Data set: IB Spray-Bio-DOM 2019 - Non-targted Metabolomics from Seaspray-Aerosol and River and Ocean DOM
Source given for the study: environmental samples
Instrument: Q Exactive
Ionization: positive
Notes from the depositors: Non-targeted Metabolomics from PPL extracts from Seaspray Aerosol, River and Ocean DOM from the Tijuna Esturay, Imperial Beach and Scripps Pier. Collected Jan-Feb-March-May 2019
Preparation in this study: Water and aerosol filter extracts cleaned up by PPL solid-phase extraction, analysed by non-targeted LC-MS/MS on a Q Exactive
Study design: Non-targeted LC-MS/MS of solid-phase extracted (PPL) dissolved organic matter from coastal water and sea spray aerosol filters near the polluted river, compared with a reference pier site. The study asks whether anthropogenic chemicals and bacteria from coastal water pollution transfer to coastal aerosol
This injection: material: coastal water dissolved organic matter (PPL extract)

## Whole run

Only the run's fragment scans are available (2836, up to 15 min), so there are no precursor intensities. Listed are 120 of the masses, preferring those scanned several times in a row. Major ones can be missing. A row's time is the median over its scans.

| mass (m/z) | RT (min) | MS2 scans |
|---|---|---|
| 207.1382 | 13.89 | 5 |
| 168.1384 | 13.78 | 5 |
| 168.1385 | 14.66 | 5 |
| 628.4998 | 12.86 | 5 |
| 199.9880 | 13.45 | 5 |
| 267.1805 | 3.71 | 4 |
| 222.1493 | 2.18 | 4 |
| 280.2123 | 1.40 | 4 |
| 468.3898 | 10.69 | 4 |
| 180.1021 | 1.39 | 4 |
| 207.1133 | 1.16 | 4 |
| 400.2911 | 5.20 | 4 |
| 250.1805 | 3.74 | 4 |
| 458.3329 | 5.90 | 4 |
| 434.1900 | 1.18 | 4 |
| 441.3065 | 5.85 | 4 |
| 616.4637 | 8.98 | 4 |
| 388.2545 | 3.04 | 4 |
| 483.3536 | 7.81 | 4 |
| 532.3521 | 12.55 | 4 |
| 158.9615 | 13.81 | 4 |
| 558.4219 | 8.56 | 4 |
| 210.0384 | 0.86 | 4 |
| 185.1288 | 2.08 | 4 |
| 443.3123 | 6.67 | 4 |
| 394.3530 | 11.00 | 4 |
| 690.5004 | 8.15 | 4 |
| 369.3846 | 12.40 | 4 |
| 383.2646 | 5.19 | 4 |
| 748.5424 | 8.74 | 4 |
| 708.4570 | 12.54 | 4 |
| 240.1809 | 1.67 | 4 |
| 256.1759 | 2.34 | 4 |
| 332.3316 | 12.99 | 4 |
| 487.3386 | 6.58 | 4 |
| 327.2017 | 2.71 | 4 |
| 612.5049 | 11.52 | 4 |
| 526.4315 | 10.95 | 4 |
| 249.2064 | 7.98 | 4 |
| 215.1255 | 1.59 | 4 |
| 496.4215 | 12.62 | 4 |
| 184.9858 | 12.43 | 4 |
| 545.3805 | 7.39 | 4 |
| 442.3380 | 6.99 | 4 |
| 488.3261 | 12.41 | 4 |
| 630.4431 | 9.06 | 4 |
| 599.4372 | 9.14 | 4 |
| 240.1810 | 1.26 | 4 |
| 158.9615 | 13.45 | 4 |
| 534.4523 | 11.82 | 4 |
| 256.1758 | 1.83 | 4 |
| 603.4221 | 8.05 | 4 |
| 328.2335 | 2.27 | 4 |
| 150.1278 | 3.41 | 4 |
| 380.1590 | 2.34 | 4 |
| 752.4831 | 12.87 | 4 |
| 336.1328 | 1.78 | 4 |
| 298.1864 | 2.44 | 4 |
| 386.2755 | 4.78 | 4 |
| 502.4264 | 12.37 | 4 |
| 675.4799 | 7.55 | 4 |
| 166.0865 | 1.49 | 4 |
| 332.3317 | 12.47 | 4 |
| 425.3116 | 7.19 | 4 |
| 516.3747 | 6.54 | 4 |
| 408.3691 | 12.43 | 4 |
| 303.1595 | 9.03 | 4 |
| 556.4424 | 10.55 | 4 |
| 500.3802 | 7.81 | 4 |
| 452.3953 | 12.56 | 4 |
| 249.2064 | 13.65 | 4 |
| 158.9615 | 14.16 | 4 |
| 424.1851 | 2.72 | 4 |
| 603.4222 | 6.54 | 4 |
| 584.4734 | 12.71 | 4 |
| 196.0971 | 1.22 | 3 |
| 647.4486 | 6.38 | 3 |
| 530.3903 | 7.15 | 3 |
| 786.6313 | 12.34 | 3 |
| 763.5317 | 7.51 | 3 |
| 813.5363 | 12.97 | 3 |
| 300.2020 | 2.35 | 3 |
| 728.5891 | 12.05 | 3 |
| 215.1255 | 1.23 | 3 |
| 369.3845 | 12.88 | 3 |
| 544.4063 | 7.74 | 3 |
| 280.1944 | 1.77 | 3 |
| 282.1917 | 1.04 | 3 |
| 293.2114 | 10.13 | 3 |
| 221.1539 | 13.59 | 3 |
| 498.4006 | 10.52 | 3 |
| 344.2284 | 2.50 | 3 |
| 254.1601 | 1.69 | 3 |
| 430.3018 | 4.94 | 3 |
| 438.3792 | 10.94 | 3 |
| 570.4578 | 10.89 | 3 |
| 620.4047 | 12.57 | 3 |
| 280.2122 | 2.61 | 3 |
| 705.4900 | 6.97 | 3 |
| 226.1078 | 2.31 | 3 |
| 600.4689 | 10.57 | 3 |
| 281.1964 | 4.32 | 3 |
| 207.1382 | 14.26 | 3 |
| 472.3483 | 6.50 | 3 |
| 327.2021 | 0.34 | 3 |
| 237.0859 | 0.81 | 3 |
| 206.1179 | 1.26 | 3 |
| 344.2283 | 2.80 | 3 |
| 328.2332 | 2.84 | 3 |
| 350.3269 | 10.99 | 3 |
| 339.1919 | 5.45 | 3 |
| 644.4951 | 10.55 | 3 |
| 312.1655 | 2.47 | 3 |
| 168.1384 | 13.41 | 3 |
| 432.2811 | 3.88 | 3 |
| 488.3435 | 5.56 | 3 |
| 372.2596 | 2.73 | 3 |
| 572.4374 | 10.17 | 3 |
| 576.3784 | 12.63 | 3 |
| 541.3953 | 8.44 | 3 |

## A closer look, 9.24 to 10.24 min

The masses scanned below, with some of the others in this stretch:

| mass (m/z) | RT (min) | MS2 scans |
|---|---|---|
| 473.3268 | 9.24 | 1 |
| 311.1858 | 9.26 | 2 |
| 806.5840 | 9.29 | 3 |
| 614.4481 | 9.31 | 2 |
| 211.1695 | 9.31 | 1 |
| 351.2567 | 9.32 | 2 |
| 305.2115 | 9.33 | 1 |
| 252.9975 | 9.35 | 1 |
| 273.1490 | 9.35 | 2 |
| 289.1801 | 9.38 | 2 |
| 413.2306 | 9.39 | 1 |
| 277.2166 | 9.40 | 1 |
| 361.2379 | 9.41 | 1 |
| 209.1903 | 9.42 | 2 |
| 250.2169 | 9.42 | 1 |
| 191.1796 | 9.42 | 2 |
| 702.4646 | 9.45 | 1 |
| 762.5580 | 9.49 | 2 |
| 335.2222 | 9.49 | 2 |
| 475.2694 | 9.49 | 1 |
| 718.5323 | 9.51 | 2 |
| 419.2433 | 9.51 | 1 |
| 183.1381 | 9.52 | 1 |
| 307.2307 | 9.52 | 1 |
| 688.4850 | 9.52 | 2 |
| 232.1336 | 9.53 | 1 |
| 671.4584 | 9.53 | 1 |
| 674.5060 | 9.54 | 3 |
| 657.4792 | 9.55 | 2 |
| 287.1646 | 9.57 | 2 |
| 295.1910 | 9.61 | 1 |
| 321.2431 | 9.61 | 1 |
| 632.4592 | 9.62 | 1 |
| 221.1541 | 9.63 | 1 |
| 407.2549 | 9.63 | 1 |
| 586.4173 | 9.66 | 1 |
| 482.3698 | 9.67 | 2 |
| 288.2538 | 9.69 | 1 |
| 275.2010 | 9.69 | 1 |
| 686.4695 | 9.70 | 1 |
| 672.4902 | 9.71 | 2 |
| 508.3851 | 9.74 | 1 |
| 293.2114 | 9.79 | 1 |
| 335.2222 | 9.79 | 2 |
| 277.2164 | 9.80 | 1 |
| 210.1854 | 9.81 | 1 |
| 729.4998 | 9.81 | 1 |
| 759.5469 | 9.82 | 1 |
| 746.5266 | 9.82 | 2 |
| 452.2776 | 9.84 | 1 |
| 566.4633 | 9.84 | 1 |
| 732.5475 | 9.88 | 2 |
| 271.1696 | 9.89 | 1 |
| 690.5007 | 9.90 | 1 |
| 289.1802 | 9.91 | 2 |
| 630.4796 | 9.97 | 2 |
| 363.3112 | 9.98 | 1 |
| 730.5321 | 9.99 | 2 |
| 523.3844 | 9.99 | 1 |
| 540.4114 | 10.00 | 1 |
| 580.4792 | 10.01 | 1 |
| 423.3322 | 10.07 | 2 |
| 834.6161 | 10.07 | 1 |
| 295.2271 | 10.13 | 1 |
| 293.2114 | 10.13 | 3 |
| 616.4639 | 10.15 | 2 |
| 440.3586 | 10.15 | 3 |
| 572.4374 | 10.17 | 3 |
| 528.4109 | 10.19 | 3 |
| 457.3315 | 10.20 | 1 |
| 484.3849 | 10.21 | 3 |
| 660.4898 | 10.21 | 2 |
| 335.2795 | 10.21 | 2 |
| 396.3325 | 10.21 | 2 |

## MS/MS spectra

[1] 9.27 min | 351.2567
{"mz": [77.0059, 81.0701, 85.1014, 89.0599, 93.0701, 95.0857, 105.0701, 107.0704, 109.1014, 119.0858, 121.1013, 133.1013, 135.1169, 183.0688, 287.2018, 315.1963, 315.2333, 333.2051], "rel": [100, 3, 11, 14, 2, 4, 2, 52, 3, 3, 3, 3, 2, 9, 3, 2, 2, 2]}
Best ion formula, uncertain: C18H39O4S+. Estimated probability 0.56.
Assigned peaks: 183.0688 C6H15O4S+; 107.0704 C4H11O3+; 95.0857 C7H11+; 85.1014 C6H13+; 77.0059 C2H5OS+

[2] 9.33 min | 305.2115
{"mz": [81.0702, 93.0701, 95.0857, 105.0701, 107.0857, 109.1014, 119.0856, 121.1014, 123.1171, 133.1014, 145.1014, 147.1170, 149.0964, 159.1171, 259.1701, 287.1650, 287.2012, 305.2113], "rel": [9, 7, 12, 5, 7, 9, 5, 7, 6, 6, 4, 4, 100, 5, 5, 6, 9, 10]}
Ion formula C19H29O3+; adduct and structure open. Estimated probability 0.99.
Assigned peaks: 305.2113 precursor; 287.2012 C19H27O2+ loss of H2O; 259.1701 C17H23O2+ loss of C2H6O; 159.1171 C12H15+; 149.0964 C10H13O+; 147.1170 C11H15+; 145.1014 C11H13+; 123.1171 C9H15+; 121.1014 C9H13+; 119.0856 C9H11+; 109.1014 C8H13+; 107.0857 C8H11+; 105.0701 C8H9+; 95.0857 C7H11+; 93.0701 C7H9+; 81.0702 C6H9+

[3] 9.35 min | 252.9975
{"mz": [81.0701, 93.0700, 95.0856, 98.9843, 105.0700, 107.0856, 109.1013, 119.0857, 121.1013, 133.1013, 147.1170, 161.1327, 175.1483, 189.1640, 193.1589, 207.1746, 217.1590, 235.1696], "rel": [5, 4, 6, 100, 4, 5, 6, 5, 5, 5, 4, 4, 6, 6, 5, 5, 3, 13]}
No formula scored well. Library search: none.

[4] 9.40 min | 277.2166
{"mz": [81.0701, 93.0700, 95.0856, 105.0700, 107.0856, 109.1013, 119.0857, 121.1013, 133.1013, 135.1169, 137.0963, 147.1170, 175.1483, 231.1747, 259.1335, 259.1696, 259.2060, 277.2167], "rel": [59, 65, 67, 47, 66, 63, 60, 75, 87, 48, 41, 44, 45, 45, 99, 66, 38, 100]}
Ion formula C18H29O2+; adduct and structure open. Estimated probability 1.00.
Assigned peaks: 277.2167 precursor; 259.2060 C18H27O+ loss of H2O; 231.1747 C16H23O+ loss of C2H6O; 175.1483 C13H19+; 147.1170 C11H15+; 137.0963 C9H13O+; 135.1169 C10H15+; 121.1013 C9H13+; 119.0857 C9H11+; 109.1013 C8H13+; 107.0856 C8H11+; 105.0700 C8H9+; 95.0856 C7H11+; 93.0700 C7H9+; 81.0701 C6H9+

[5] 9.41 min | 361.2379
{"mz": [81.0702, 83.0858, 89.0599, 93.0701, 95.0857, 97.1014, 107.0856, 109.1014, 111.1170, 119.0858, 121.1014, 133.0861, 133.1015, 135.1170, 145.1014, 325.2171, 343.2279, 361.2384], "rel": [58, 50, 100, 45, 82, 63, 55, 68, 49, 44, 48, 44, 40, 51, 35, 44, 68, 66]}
C22H33O4+; most likely C22H32O4 as [M+H]+. No structure assigned. Estimated probability 0.83.
Assigned peaks: 361.2384 precursor; 343.2279 C22H31O3+ loss of H2O; 325.2171 C22H29O2+ loss of 2 H2O; 145.1014 C11H13+; 135.1170 C10H15+; 121.1014 C9H13+; 119.0858 C9H11+; 111.1170 C8H15+; 109.1014 C8H13+; 107.0856 C8H11+; 97.1014 C7H13+; 95.0857 C7H11+; 93.0701 C7H9+; 83.0858 C6H11+; 81.0702 C6H9+

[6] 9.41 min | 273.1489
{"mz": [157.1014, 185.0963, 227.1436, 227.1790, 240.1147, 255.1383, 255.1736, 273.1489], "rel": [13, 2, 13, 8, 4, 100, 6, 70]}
Ion formula C17H21O3+; adduct and structure open. Estimated probability 1.00.
Assigned peaks: 273.1489 precursor; 255.1383 C17H19O2+ loss of H2O; 227.1436 C16H19O+ loss of CH2O2; 157.1014 C12H13+

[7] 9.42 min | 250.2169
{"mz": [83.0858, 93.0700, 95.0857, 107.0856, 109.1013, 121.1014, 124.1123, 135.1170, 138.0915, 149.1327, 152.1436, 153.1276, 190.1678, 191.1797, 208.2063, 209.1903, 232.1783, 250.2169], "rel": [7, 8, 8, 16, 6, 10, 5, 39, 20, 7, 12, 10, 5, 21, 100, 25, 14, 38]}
Ion formula C16H28NO+; adduct and structure open. Estimated probability 0.99.
Assigned peaks: 250.2169 precursor; 209.1903 C14H25O+ loss of C2H3N; 208.2063 C14H26N+ loss of C2H2O; 191.1797 C14H23+ loss of C2H5NO; 153.1276 C10H17O+ loss of C6H11N; 152.1436 C10H18N+ loss of C6H10O; 149.1327 C11H17+; 138.0915 C8H12NO+; 135.1170 C10H15+; 124.1123 C8H14N+; 121.1014 C9H13+; 109.1013 C8H13+; 107.0856 C8H11+; 95.0857 C7H11+; 93.0700 C7H9+; 83.0858 C6H11+

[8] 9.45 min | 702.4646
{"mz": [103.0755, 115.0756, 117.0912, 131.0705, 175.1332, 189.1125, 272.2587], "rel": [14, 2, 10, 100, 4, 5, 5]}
C33H68NO14+; most likely C33H64O14 as [M+NH4]+. No structure assigned. Estimated probability 0.90. Class: Carboxylic acids and derivatives.
Assigned peaks: 272.2587 C16H34NO2+; 189.1125 C9H17O4+; 175.1332 C9H19O3+; 131.0705 C6H11O3+; 117.0912 C6H13O2+; 103.0755 C5H11O2+

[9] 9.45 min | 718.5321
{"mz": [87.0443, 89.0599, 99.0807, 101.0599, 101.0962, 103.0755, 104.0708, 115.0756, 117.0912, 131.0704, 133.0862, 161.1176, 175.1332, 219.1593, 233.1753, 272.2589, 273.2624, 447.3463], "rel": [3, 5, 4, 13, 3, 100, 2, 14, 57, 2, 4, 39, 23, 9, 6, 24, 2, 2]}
Ion formula C35H76NO13+; adduct and structure open. Estimated probability 0.93.
Assigned peaks: 272.2589 C16H34NO2+; 233.1753 C12H25O4+; 219.1593 C11H23O4+; 175.1332 C9H19O3+; 161.1176 C8H17O3+; 117.0912 C6H13O2+; 115.0756 C6H11O2+; 103.0755 C5H11O2+; 101.0599 C5H9O2+; 99.0807 C6H11O+; 89.0599 C4H9O2+

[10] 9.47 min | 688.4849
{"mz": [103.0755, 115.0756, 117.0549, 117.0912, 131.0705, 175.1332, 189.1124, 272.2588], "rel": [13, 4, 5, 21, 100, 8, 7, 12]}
C33H70NO13+; most likely C33H66O13 as [M+NH4]+. No structure assigned. Estimated probability 0.97.
Assigned peaks: 272.2588 C16H34NO2+; 189.1124 C9H17O4+; 175.1332 C9H19O3+; 131.0705 C6H11O3+; 117.0912 C6H13O2+; 117.0549 C5H9O3+; 115.0756 C6H11O2+; 103.0755 C5H11O2+
Ranked candidates for C33H66O13 [M+NH4]+: 12% CC(O)COC(C)COC(C)COC(C)COC(C)COC(C)COC(C)COC(C)COC(C)COC(C)COC(C)C(=O)O (in silico); 6% CC(O)COC(C)COC(C)COC(C)COC(C)COC(C)COC(C)COC(C)COC(C)COC(C)COCCC(=O)O; 82% not listed

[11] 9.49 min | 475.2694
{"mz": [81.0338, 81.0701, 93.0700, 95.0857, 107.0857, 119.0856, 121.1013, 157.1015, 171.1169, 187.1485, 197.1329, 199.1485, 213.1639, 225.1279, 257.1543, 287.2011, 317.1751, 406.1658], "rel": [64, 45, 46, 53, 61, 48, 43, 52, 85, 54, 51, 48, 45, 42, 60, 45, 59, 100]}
Ion formula C27H39O7+; adduct and structure open. Estimated probability 0.94.
Assigned peaks: 317.1751 C19H25O4+; 287.2011 C19H27O2+; 257.1543 C17H21O2+; 225.1279 C16H17O+; 213.1639 C16H21+; 199.1485 C15H19+; 197.1329 C15H17+; 187.1485 C14H19+; 171.1169 C13H15+; 157.1015 C12H13+; 121.1013 C9H13+; 119.0856 C9H11+; 107.0857 C8H11+; 95.0857 C7H11+; 93.0700 C7H9+; 81.0701 C6H9+; 81.0338 C5H5O+

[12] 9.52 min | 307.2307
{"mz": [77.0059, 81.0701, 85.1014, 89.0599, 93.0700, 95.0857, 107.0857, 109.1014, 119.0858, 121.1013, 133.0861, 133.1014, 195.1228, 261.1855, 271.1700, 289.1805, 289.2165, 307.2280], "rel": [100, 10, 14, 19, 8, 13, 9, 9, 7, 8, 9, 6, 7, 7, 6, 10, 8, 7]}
Candidate ion formulas, none certain: C16H35O3S+, score 0.89. The first would be C16H34O3S as [M+H]+. Assuming C16H35O3S+: fragment formulas: 121.1013 C9H13+, 119.0858 C9H11+, 109.1014 C8H13+, 107.0857 C8H11+, 95.0857 C7H11+, 93.0700 C7H9+, 85.1014 C6H13+, 81.0701 C6H9+, 77.0059 C2H5OS+. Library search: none.

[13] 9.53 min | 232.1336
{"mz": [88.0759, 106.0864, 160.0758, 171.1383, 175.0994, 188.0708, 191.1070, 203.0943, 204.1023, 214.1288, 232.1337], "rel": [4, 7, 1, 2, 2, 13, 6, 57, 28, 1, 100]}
[M+H]+, C14H17NO2, c12cc(N(CC)CC)ccc1c(C)cc(=O)o2, 7-Diethylamino-4-methylcoumarin [level 2]. (Phenylpropanoids and polyketides > Coumarins and derivatives).
Assigned peaks: 232.1337 precursor; 204.1023 C12H14NO2+ loss of C2H4; 203.0943 C12H13NO2+•; 188.0708 C11H10NO2+ loss of C3H8; 160.0758 C10H10NO+ loss of C4H8O

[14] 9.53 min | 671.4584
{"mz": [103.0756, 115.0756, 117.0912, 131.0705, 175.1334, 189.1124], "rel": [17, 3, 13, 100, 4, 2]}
Appears at about the same time as scan 10, and together they fit one molecule, C33H66O13, as [M+NH4]+ there and [M+H]+ here. The ion is then C33H67O13+.
Assigned peaks: 131.0705 C6H11O3+; 117.0912 C6H13O2+; 103.0756 C5H11O2+

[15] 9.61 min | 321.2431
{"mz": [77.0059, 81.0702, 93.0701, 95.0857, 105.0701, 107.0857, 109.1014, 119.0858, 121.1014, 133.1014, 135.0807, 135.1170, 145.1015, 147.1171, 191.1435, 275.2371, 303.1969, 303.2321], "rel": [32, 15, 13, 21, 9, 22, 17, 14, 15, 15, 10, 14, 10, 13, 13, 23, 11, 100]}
[M+H]+ of C20H32O3; a weak lead is 12,15-Epoxy-13,14-dimethyloctadeca-12,14,16-trienoic acid, CC=Cc1oc(CCCCCCCCCCC(=O)O)c(C)c1C or something close to it. Estimated probability 0.55.
Assigned peaks: 303.2321 C20H31O2+ loss of H2O; 275.2371 C19H31O+ loss of CH2O2; 191.1435 C13H19O+; 147.1171 C11H15+; 145.1015 C11H13+; 135.1170 C10H15+; 135.0807 C9H11O+; 121.1014 C9H13+; 119.0858 C9H11+; 109.1014 C8H13+; 107.0857 C8H11+; 105.0701 C8H9+; 95.0857 C7H11+; 93.0701 C7H9+; 81.0702 C6H9+

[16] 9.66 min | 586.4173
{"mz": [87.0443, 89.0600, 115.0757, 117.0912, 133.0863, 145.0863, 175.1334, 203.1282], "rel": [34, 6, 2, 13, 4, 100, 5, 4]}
C28H60NO11+; most likely C28H56O11 as [M+NH4]+. No structure assigned. Estimated probability 0.91.
Assigned peaks: 203.1282 C10H19O4+; 175.1334 C9H19O3+; 145.0863 C7H13O3+; 117.0912 C6H13O2+; 89.0600 C4H9O2+; 87.0443 C4H7O2+

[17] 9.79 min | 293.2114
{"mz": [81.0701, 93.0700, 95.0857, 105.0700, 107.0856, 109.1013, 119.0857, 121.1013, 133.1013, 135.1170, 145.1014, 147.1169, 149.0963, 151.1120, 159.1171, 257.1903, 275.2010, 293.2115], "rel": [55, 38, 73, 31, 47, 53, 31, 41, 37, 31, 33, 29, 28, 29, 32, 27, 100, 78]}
Ion formula C18H29O3+; adduct and structure open. Estimated probability 1.00. Class: Fatty Acyls.
Assigned peaks: 293.2115 precursor; 275.2010 C18H27O2+ loss of H2O; 257.1903 C18H25O+ loss of 2 H2O; 159.1171 C12H15+; 151.1120 C10H15O+; 149.0963 C10H13O+; 147.1169 C11H15+; 145.1014 C11H13+; 135.1170 C10H15+; 121.1013 C9H13+; 119.0857 C9H11+; 109.1013 C8H13+; 107.0856 C8H11+; 105.0700 C8H9+; 95.0857 C7H11+; 93.0700 C7H9+; 81.0701 C6H9+

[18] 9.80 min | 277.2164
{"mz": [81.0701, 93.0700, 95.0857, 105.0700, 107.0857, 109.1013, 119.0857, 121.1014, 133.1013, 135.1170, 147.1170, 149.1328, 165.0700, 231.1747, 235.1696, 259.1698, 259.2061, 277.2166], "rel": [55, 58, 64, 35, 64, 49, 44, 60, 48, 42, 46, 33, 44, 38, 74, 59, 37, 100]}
Ion formula C18H29O2+; adduct and structure open. Estimated probability 1.00.
Assigned peaks: 277.2166 precursor; 259.2061 C18H27O+ loss of H2O; 235.1696 C15H23O2+ loss of C3H6; 231.1747 C16H23O+ loss of C2H6O; 149.1328 C11H17+; 147.1170 C11H15+; 135.1170 C10H15+; 121.1014 C9H13+; 119.0857 C9H11+; 109.1013 C8H13+; 107.0857 C8H11+; 105.0700 C8H9+; 95.0857 C7H11+; 93.0700 C7H9+; 81.0701 C6H9+

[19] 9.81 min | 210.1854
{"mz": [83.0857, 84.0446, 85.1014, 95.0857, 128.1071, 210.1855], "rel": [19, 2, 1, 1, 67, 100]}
Ion formula C13H24NO+; adduct and structure open. Estimated probability 1.00.
Assigned peaks: 210.1855 precursor; 128.1071 C7H14NO+ loss of C6H10; 83.0857 C6H11+

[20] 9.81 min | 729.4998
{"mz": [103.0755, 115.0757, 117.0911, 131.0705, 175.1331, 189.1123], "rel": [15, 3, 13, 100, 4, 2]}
Ion formula C36H73O14+; adduct and structure open. Estimated probability 0.92. Class: Organooxygen compounds.
Assigned peaks: 131.0705 C6H11O3+; 117.0911 C6H13O2+; 103.0755 C5H11O2+

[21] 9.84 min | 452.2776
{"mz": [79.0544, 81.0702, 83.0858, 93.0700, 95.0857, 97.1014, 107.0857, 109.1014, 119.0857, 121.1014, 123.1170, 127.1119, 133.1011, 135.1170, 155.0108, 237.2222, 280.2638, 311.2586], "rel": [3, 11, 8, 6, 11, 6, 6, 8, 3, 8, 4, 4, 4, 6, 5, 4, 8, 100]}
Fragments are those of a lysophosphatidylethanolamine. Mass fits LPE 16:1, C21H42NO7P, as [M+H]+.
Assigned peaks: 311.2586 C19H35O3+; 280.2638 C18H34NO+; 155.0108 C3H8O5P+; 135.1170 C10H15+; 123.1170 C9H15+; 121.1014 C9H13+; 109.1014 C8H13+; 107.0857 C8H11+; 97.1014 C7H13+; 95.0857 C7H11+; 93.0700 C7H9+; 83.0858 C6H11+; 81.0702 C6H9+

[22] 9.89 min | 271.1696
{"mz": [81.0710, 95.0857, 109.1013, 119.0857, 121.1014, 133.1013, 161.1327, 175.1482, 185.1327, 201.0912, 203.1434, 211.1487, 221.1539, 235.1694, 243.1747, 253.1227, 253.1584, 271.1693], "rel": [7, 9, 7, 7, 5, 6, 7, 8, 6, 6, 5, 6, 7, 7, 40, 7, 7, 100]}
Ion formula C18H23O2+; adduct and structure open. Estimated probability 0.99.
Assigned peaks: 271.1693 precursor; 253.1584 C18H21O+ loss of H2O; 243.1747 C17H23O+ loss of CO; 221.1539 C14H21O2+ loss of C4H2; 211.1487 C16H19+ loss of C2H4O2; 203.1434 C14H19O+ loss of C4H4O; 201.0912 C13H13O2+ loss of C5H10; 185.1327 C14H17+ loss of C4H6O2; 175.1482 C13H19+ loss of C5H4O2; 161.1327 C12H17+; 121.1014 C9H13+; 119.0857 C9H11+; 109.1013 C8H13+; 95.0857 C7H11+

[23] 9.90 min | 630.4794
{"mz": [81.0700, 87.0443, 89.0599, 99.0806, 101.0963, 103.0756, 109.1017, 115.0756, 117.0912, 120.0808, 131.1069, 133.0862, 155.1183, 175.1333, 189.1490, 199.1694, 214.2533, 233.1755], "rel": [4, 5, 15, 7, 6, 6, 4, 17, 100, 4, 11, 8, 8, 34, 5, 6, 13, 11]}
C31H68NO11+; most likely C31H64O11 as [M+NH4]+. No structure assigned. Estimated probability 0.91. Class: Organooxygen compounds.
Assigned peaks: 233.1755 C12H25O4+; 214.2533 C14H32N+; 199.1694 C12H23O2+; 189.1490 C10H21O3+; 175.1333 C9H19O3+; 131.1069 C7H15O2+; 117.0912 C6H13O2+; 115.0756 C6H11O2+; 109.1017 C8H13+; 103.0756 C5H11O2+; 101.0963 C6H13O+; 99.0806 C6H11O+; 89.0599 C4H9O2+; 87.0443 C4H7O2+; 81.0700 C6H9+
Ranked candidates for C31H64O11 [M+NH4]+: 34% COC(C)COC(C)COC(C)COC(C)COC(C)COC(C)COC(C)COC(C)COC(C)COC(C)CO; 7% COCC(C)OCC(C)OCC(C)OCC(C)OCC(C)OCC(C)OCC(C)OCC(C)OCC(C)OCC(C)O (in silico); 59% not listed

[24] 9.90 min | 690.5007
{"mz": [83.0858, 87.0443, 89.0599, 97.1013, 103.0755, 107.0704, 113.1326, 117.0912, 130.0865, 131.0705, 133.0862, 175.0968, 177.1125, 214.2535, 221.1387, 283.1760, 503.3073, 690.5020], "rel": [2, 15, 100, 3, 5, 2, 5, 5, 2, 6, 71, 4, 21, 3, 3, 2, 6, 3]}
C33H72NO13+; most likely C33H68O13 as [M+NH4]+. No structure assigned. Estimated probability 0.94. Class: Organooxygen compounds.
Assigned peaks: 690.5020 precursor; 503.3073 C22H47O12+; 177.1125 C8H17O4+; 131.0705 C6H11O3+; 117.0912 C6H13O2+; 113.1326 C8H17+; 103.0755 C5H11O2+; 89.0599 C4H9O2+; 87.0443 C4H7O2+
Ranked candidates for C33H68O13 [M+NH4]+: 53% CCCCCCCCCOCCOCCOCCOCCOCCOCCOCCOCCOCCOCCOCCOCCO; 47% not listed

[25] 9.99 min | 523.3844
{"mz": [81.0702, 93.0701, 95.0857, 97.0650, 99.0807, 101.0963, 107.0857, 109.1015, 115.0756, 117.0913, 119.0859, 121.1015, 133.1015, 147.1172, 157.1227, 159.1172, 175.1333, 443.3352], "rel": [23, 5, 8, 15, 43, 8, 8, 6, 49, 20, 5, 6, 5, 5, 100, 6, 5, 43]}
Ion formula C27H55O9+; adduct and structure open. This ion alone may not settle the call. Estimated probability 0.97.
Assigned peaks: 175.1333 C9H19O3+; 159.1172 C12H15+; 157.1227 C9H17O2+; 147.1172 C11H15+; 121.1015 C9H13+; 119.0859 C9H11+; 117.0913 C6H13O2+; 115.0756 C6H11O2+; 109.1015 C8H13+; 107.0857 C8H11+; 101.0963 C6H13O+; 99.0807 C6H11O+; 97.0650 C6H9O+; 95.0857 C7H11+; 93.0701 C7H9+; 81.0702 C6H9+

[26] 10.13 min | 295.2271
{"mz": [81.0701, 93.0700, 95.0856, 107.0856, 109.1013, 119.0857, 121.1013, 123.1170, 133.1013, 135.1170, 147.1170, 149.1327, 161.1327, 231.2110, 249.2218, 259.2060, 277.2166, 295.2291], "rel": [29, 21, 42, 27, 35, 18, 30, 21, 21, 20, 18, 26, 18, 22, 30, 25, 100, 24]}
C18H31O3+; most likely C18H30O3 as [M+H]+. No structure assigned. Estimated probability 0.86.
Assigned peaks: 295.2291 precursor; 277.2166 C18H29O2+ loss of H2O; 259.2060 C18H27O+ loss of 2 H2O; 249.2218 C17H29O+ loss of CH2O2; 231.2110 C17H27+ loss of CH2O2 + H2O; 161.1327 C12H17+; 149.1327 C11H17+; 147.1170 C11H15+; 135.1170 C10H15+; 123.1170 C9H15+; 121.1013 C9H13+; 119.0857 C9H11+; 109.1013 C8H13+; 107.0856 C8H11+; 95.0856 C7H11+; 93.0700 C7H9+; 81.0701 C6H9+
Ranked candidates for C18H30O3 [M+H]+: 8% 13-(3-oxocyclopenten-1-yl)tridecanoic acid, O=C(O)CCCCCCCCCCCCC1=CC(=O)CC1; 4% CCCCCC1=C(CCCCCCCC(=O)O)CCC1=O (in silico); 4% 8-((1R,5S)-2-oxo-5-pentylcyclopent-3-en-1-yl)octanoic acid, CCCCCC1C=CC(=O)C1CCCCCCCC(=O)O; 84% not listed

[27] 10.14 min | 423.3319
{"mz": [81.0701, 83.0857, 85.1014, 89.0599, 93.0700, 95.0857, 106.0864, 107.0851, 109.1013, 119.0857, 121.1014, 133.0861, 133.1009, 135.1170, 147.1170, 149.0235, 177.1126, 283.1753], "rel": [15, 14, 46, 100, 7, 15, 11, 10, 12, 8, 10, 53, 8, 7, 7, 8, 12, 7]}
Ion formula C22H47O7+; adduct and structure open. This ion alone may not settle the call. Estimated probability 0.93.
Assigned peaks: 283.1753 C12H27O7+; 177.1126 C8H17O4+; 147.1170 C11H15+; 135.1170 C10H15+; 121.1014 C9H13+; 119.0857 C9H11+; 109.1013 C8H13+; 107.0851 C8H11+; 95.0857 C7H11+; 93.0700 C7H9+; 89.0599 C4H9O2+; 85.1014 C6H13+; 83.0857 C6H11+; 81.0701 C6H9+

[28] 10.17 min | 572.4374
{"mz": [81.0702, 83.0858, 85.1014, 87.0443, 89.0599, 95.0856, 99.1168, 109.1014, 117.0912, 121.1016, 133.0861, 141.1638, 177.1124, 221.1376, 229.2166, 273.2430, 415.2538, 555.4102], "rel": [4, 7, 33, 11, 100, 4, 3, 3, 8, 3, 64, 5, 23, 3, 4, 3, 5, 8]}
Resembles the [M+NH4]+ spectrum of Polidocanol (CCCCCCCCCCCCOCCOCCOCCOCCOCCOCCOCCOCCOCCO, m/z 600.4681); the precursor differs by -C2H4. 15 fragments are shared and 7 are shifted. Ion C28H62NO10+, neutral C28H58O10. Suggests C2H4 fewer (chain two carbons shorter). The scaffold is a hypothesis.
Assigned peaks: 555.4102 C28H59O10+ loss of NH3; 415.2538 C18H39O10+; 273.2430 C16H33O3+; 229.2166 C14H29O2+; 177.1124 C8H17O4+; 141.1638 C10H21+; 117.0912 C6H13O2+; 99.1168 C7H15+; 89.0599 C4H9O2+; 87.0443 C4H7O2+; 85.1014 C6H13+; 83.0858 C6H11+

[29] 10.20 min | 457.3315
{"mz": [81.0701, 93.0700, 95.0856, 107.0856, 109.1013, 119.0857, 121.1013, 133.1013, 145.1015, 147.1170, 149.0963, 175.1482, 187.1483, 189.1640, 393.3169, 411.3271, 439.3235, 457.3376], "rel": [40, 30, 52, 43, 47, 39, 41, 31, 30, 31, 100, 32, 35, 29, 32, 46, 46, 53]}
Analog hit: Betulonic acid | C=C(C)C1CCC2(C(=O)O)CCC3(C)C(CCC4C5(C)CCC(=O)C(C)(C)C5CCC43C)C12 | [M+H]+ | delta +1.9793 | +O -CH2. 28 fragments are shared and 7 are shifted. Formula C29H44O4, [M+H]+. Treat the relationship as a lead only.
Assigned peaks: 411.3271 C28H43O2+ loss of CH2O2; 189.1640 C14H21+; 187.1483 C14H19+; 175.1482 C13H19+; 149.0963 C10H13O+; 147.1170 C11H15+; 145.1015 C11H13+; 121.1013 C9H13+; 119.0857 C9H11+; 109.1013 C8H13+; 107.0856 C8H11+; 95.0856 C7H11+; 93.0700 C7H9+; 81.0701 C6H9+

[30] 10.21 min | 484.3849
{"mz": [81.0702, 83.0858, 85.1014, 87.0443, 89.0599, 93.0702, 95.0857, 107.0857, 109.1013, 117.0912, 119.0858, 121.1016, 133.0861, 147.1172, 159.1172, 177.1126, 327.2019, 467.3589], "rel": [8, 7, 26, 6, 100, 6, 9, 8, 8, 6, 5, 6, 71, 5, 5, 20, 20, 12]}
C24H54NO8+; most likely C24H50O8 as [M+NH4]+. No structure assigned. Estimated probability 0.98. Class: Organooxygen compounds.
Assigned peaks: 467.3589 C24H51O8+ loss of NH3; 327.2019 C14H31O8+; 177.1126 C8H17O4+; 159.1172 C12H15+; 147.1172 C11H15+; 121.1016 C9H13+; 119.0858 C9H11+; 117.0912 C6H13O2+; 109.1013 C8H13+; 107.0857 C8H11+; 95.0857 C7H11+; 93.0702 C7H9+; 89.0599 C4H9O2+; 87.0443 C4H7O2+; 85.1014 C6H13+; 83.0858 C6H11+; 81.0702 C6H9+
Ranked candidates for C24H50O8 [M+NH4]+: 50% CCCCCCCCCCOCCOCCOCCOCCOCCOCCOCCO; 50% not listed

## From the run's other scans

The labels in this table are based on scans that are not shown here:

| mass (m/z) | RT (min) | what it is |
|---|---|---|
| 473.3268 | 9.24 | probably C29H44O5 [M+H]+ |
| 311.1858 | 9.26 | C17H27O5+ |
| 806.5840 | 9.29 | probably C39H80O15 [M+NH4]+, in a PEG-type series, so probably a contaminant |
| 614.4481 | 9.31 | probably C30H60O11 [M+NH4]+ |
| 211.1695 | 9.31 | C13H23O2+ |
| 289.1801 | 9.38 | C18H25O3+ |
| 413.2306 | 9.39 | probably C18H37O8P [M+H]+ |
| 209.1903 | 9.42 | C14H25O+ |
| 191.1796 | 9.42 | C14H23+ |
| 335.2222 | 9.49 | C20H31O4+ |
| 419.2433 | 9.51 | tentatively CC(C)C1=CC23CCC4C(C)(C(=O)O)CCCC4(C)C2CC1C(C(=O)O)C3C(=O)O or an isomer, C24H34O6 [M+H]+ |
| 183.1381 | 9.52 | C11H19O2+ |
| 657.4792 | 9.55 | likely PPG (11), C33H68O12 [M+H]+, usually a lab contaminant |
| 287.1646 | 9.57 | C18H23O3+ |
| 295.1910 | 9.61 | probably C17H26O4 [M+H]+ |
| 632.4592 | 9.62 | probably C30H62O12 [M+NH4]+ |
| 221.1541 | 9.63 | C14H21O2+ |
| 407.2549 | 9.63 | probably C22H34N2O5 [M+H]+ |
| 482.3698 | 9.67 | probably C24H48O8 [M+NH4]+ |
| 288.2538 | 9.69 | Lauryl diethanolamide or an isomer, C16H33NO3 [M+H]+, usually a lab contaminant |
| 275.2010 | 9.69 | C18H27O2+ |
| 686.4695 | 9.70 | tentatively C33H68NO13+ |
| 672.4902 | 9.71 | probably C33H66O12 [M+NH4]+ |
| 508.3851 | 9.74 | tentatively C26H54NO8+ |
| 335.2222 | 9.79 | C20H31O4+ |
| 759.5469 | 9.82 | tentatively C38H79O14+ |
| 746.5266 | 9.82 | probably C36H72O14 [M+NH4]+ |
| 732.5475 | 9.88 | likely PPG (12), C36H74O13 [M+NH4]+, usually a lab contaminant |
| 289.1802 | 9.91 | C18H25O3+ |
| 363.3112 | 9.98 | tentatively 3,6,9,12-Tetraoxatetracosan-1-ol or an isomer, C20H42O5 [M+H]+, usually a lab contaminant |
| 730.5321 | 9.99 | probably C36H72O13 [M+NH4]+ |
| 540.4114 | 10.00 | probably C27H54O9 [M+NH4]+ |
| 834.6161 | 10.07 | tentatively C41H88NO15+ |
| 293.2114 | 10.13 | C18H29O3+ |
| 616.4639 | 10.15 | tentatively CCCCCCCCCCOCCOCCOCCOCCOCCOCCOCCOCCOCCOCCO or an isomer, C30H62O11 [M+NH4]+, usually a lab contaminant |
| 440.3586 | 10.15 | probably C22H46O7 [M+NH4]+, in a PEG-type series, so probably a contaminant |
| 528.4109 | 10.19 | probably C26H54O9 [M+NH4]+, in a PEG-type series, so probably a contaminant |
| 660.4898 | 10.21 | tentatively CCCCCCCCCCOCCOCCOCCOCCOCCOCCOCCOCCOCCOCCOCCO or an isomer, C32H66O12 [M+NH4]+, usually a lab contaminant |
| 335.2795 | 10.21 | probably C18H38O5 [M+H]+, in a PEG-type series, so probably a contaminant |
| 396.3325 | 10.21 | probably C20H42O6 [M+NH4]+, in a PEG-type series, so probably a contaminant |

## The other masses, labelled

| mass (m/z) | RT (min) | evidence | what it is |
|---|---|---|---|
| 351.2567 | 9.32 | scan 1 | tentatively C18H39O4S+ |
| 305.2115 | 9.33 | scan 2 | C19H29O3+ |
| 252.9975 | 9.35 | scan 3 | no label |
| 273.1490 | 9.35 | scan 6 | C17H21O3+ |
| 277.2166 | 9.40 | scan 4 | C18H29O2+ |
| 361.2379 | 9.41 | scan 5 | probably C22H32O4 [M+H]+ |
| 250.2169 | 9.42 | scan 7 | C16H28NO+ |
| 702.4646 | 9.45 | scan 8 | probably C33H64O14 [M+NH4]+ |
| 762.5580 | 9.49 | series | likely a PEG-type polymer or detergent, one of a series 44.026 Da apart in neutral mass |
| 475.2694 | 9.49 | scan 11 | C27H39O7+ |
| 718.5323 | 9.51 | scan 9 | C35H76NO13+, in a PEG-type series, so probably a contaminant |
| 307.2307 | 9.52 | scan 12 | no label |
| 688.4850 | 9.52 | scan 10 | probably C33H66O13 [M+NH4]+ |
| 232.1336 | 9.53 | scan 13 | putatively 7-Diethylamino-4-methylcoumarin, C14H17NO2 [M+H]+, usually a lab contaminant |
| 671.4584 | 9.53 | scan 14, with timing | probably [M+H]+ of the molecule that gives 688.4850 (C33H66O13) |
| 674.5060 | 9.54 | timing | probably [M+NH4]+ of the molecule that gives 657.4792 (likely PPG (11)), usually a lab contaminant |
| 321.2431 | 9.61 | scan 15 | tentatively 12,15-Epoxy-13,14-dimethyloctadeca-12,14,16-trienoic acid or an isomer, C20H32O3 [M+H]+ |
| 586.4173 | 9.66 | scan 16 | probably C28H56O11 [M+NH4]+ |
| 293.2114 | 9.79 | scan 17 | C18H29O3+ |
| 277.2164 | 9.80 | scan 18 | C18H29O2+ |
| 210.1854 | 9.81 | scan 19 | C13H24NO+ |
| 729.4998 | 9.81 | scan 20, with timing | probably [M+H]+ of the molecule that gives 746.5266 (C36H72O14) |
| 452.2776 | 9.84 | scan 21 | LPE 16:1, C21H42NO7P [M+H]+ |
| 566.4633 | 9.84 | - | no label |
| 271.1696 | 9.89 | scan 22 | C18H23O2+ |
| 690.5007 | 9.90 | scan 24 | probably C33H68O13 [M+NH4]+ |
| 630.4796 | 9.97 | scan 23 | probably C31H64O11 [M+NH4]+, in a PEG-type series, so probably a contaminant |
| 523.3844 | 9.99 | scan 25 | probably C27H55O9+ |
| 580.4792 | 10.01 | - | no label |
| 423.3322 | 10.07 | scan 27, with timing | probably [M+H]+ of the molecule that gives 440.3586 (C22H46O7), in a PEG-type series, so probably a contaminant |
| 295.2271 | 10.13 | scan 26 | probably C18H30O3 [M+H]+ |
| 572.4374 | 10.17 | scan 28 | probably C28H58O10 [M+NH4]+, in a PEG-type series, so probably a contaminant |
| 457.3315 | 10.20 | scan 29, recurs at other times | probably C29H44O4 [M+H]+ (perhaps background, or a peak's tail) |
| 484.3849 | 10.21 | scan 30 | probably C24H50O8 [M+NH4]+, in a PEG-type series, so probably a contaminant |

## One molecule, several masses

- At 9.52 min, 2 masses probably come from one molecule, C33H66O13: 688.4850 [M+NH4]+ and 671.4584 [M+H]+.
- At 9.55 min, 2 masses probably come from one molecule, likely PPG (11) (C33H68O12), usually a lab contaminant: 657.4792 [M+H]+ and 674.5060 [M+NH4]+.
- At 9.82 min, 2 masses probably come from one molecule, C36H72O14: 746.5266 [M+NH4]+ and 729.4998 [M+H]+.
- At 10.15 min, 2 masses probably come from one molecule, C22H46O7, in a PEG-type series, so probably a contaminant: 440.3586 [M+NH4]+ and 423.3322 [M+H]+.